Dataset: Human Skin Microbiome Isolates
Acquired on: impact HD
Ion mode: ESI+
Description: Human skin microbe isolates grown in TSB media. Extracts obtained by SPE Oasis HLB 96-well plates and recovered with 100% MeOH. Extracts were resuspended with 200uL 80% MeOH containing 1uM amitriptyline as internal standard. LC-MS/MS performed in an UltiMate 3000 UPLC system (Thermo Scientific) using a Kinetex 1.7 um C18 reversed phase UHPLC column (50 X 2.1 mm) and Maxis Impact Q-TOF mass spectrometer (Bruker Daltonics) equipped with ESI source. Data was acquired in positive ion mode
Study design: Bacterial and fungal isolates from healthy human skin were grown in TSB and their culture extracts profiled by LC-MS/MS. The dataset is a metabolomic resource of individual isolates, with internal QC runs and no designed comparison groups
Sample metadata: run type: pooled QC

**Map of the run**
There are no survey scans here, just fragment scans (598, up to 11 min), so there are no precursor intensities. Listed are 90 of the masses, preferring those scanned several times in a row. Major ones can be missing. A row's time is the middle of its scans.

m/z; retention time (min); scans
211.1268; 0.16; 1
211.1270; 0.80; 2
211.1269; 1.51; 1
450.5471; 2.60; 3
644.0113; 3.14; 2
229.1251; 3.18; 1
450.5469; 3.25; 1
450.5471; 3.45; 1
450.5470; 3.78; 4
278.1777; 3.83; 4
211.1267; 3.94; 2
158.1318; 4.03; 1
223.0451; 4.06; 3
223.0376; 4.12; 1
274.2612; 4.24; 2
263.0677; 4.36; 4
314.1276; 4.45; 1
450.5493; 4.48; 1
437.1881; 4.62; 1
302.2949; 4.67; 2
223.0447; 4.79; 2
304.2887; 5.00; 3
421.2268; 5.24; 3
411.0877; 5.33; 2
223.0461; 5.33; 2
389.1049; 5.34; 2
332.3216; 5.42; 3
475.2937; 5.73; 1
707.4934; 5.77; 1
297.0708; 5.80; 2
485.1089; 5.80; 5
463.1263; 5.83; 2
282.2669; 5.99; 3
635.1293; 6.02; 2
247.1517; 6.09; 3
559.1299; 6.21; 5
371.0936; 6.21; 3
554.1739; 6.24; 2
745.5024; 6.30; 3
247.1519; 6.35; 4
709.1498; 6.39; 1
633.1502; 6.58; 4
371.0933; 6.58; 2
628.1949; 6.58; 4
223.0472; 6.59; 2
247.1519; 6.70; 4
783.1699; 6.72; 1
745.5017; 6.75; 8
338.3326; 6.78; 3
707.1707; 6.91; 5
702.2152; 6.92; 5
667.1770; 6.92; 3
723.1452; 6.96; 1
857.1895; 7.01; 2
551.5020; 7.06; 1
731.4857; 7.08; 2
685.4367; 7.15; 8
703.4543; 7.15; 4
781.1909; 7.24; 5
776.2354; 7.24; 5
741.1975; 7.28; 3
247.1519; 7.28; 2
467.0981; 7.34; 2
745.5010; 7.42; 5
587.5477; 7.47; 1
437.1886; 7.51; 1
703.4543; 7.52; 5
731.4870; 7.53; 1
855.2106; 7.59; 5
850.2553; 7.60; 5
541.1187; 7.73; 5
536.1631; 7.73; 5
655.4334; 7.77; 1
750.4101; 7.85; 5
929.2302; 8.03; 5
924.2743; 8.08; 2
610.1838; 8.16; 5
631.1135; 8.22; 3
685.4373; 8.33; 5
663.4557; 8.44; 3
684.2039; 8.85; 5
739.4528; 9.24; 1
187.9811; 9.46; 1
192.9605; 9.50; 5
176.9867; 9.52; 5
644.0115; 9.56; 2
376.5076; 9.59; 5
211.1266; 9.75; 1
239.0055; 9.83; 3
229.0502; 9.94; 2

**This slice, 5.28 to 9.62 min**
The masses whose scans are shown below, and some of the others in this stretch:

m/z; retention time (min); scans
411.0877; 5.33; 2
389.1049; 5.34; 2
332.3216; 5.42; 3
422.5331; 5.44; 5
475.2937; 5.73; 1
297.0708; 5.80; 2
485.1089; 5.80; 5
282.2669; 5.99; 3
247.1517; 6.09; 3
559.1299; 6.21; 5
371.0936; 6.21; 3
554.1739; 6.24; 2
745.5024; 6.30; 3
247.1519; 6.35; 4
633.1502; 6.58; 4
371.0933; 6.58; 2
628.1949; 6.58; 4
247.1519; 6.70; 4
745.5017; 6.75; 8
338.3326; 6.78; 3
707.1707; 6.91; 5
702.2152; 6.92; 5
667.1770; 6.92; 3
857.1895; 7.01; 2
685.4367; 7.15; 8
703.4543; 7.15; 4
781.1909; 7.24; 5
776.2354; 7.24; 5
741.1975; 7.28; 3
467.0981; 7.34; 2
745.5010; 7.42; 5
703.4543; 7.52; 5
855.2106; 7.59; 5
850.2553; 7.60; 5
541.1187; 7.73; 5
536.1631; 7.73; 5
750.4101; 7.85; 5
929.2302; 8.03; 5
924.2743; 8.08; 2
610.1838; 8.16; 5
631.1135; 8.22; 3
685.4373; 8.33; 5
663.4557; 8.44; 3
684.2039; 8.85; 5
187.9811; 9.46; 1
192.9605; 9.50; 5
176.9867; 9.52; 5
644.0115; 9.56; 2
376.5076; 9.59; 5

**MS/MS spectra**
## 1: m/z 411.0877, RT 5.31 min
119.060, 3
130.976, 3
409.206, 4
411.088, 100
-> Reads as inorganic or metal-containing ion. This scan alone may not settle the call.

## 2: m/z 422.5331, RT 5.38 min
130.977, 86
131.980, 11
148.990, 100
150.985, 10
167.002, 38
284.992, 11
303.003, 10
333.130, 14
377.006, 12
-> Reads as inorganic or metal-containing ion.

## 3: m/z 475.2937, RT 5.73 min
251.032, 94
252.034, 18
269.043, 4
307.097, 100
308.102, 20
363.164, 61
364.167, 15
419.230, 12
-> Tentative composition C26H35N8O+. This ion alone may not settle the call. Some main peaks are unassigned, so the spectrum may be mixed.

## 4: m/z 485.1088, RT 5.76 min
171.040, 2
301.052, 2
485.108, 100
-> Reads as siloxane background ion. This scan alone may not settle the call.

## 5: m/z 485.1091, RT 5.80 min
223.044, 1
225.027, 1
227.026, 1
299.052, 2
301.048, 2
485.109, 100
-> Reads as siloxane background ion. This scan alone may not settle the call.

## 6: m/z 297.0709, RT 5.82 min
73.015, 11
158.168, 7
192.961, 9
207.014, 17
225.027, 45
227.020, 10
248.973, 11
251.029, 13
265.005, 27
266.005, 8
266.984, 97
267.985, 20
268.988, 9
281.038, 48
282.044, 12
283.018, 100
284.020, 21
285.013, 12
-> Reads as metal adduct ion.

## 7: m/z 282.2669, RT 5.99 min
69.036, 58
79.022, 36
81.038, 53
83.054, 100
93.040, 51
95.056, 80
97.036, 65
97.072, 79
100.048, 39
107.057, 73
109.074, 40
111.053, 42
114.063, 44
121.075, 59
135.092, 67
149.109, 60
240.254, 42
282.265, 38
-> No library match. No confident formula.

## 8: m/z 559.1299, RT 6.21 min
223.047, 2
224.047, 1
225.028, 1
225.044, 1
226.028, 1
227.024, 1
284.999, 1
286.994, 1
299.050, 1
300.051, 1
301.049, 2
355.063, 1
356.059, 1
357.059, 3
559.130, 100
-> Tentative composition C26H25ClN6NaO3S+. This scan alone may not settle the call.
Chance of each structure for C26H25ClN6O3S [M+Na]+:
  N#CCCN(C1CCCC1)S(=O)(=O)c1ccc(Nc2ncc3c(n2)-c2ccc(Cl)cc2NC(=O)C3)cc1 8%
  [C-]#[N+]CCN(C1CCCC1)S(=O)(=O)c1ccc(Nc2ncc3c(n2)-c2ccc(Cl)cc2NC(=O)C3)cc1 3%
  none of these 89%
Peaks:
  357.059: C22H13O3S+
  559.130: C26H25ClN6NaO3S+ (precursor)

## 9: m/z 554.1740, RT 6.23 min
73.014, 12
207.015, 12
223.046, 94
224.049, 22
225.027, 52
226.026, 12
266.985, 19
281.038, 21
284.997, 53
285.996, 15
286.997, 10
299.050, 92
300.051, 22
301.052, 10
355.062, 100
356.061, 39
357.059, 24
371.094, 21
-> Tentative composition C26H29ClN7O3S+. This ion alone may not settle the call.
Peaks:
  226.026: C10H9ClNO3+
  299.050: C14H16ClO3S+
  357.059: C19H16ClNO2S+•

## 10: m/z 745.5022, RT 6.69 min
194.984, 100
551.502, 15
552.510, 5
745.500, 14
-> Tentative composition C38H75NaO10P+. This ion alone may not settle the call.

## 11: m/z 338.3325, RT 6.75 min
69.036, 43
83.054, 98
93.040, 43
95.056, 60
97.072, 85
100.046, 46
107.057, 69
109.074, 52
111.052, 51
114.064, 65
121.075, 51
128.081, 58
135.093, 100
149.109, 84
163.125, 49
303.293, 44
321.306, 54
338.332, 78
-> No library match. No confident formula. Losses from the precursor: NH3 to 321.306.

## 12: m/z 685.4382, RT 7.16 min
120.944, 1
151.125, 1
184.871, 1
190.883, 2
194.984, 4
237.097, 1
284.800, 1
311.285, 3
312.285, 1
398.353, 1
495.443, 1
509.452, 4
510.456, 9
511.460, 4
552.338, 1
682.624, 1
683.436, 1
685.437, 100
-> Tentative composition C37H67O7P2+. This scan alone may not settle the call.

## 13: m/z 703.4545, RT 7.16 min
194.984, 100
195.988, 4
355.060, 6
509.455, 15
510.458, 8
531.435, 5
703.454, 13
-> Tentative composition C35H69NaO10P+.

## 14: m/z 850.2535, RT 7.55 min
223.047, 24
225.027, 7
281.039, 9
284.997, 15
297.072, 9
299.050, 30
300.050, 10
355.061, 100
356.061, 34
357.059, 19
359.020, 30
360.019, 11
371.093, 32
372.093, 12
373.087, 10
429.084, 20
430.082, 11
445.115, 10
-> Tentative composition C42H44NO18+. This ion alone may not settle the call.
Peaks:
  223.047: C10H9NO5+•
  357.059: C18H13O8+
  360.019: C12H10NO12+
  429.084: C24H15NO7+•
  430.082: C13H20NO15+
  445.115: C25H19NO7+•

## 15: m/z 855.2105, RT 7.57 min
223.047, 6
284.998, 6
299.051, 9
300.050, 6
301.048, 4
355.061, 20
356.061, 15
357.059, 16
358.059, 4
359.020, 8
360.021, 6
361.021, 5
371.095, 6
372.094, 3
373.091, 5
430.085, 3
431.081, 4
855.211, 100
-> Tentative composition C42H40NaO18+. This scan alone may not settle the call.
Peaks:
  301.048: C17H10NaO4+
  357.059: C16H14NaO8+
  371.095: C14H20NaO10+
  373.091: C19H17O8+
  855.211: C42H40NaO18+ (precursor)

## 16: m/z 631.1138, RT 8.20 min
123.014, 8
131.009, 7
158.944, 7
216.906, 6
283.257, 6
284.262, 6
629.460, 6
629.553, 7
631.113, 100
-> Reads as inorganic or metal-containing ion. This scan alone may not settle the call.

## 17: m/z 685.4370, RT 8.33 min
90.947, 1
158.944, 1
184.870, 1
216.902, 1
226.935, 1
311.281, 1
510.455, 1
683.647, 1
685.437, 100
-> Ion formula C42H63NaO4P+; adduct and structure open. This ion alone may not settle the call.

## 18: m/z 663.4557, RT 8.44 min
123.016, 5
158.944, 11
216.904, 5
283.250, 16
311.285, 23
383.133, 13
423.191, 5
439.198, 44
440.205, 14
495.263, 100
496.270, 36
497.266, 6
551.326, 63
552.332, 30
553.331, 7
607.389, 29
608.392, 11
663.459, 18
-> Likely Tris(2,4-di-tert-butylphenyl)phosphate, CC(C)(C)c1ccc(OP(=O)(Oc2ccc(C(C)(C)C)cc2C(C)(C)C)Oc2ccc(C(C)(C)C)cc2C(C)(C)C)c(C(C)(C)C)c1 (C42H63O4P, [M+H]+).

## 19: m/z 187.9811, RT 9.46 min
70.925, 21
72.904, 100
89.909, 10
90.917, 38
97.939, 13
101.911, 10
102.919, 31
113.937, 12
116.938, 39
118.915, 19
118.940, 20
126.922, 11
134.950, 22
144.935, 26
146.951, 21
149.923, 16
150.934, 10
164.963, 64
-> Reads as inorganic or metal-containing ion.

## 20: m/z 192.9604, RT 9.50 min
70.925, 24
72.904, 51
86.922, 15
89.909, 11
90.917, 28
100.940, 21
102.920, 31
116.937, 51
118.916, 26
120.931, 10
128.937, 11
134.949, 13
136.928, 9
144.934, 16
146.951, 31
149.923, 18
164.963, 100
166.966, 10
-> Reads as inorganic or metal-containing ion.

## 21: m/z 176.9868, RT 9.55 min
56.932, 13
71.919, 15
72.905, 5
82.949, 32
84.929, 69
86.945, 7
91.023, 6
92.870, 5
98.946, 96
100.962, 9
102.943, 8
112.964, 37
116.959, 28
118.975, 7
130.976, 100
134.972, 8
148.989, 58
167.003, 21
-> Reads as inorganic or metal-containing ion.

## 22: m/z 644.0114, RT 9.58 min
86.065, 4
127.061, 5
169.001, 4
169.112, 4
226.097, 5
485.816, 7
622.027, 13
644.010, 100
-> Reads as inorganic or metal-containing ion. This scan alone may not settle the call.

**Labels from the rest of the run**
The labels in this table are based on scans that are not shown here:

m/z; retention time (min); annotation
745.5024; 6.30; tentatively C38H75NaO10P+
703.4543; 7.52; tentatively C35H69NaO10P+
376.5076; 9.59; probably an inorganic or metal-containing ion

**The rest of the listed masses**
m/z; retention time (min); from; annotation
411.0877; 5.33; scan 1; probably an inorganic or metal-containing ion
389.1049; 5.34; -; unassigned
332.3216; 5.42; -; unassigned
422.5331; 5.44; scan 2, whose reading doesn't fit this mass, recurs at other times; unassigned (perhaps background, or a peak's tail)
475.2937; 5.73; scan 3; tentatively C26H35N8O+ (the spectrum may be mixed)
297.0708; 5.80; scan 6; probably a metal adduct ion
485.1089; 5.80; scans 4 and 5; probably a siloxane background ion
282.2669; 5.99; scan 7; unassigned
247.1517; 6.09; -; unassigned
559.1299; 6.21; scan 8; tentatively C26H25ClN6NaO3S+
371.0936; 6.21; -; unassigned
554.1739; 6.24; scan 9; tentatively C26H29ClN7O3S+
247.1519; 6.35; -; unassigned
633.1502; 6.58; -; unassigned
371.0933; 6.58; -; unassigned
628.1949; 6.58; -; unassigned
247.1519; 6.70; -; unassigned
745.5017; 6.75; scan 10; tentatively C38H75NaO10P+
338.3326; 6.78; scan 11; unassigned
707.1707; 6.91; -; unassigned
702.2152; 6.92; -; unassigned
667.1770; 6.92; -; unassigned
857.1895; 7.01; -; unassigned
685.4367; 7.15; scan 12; tentatively C37H67O7P2+
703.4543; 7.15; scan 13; tentatively C35H69NaO10P+
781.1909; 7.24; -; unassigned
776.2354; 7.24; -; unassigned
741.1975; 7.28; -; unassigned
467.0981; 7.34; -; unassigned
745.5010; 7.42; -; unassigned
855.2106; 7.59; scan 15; tentatively C42H40NaO18+
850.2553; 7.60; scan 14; tentatively C42H44NO18+
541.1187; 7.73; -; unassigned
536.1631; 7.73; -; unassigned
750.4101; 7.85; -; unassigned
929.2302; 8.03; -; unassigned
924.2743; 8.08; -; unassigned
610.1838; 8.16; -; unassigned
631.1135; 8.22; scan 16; probably an inorganic or metal-containing ion
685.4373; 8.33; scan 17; probably C42H63NaO4P+
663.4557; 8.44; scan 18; likely Tris(2,4-di-tert-butylphenyl)phosphate, C42H63O4P [M+H]+, usually a lab contaminant
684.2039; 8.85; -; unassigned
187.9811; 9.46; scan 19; probably an inorganic or metal-containing ion
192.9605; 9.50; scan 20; probably an inorganic or metal-containing ion
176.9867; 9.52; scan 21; probably an inorganic or metal-containing ion
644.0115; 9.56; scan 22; probably an inorganic or metal-containing ion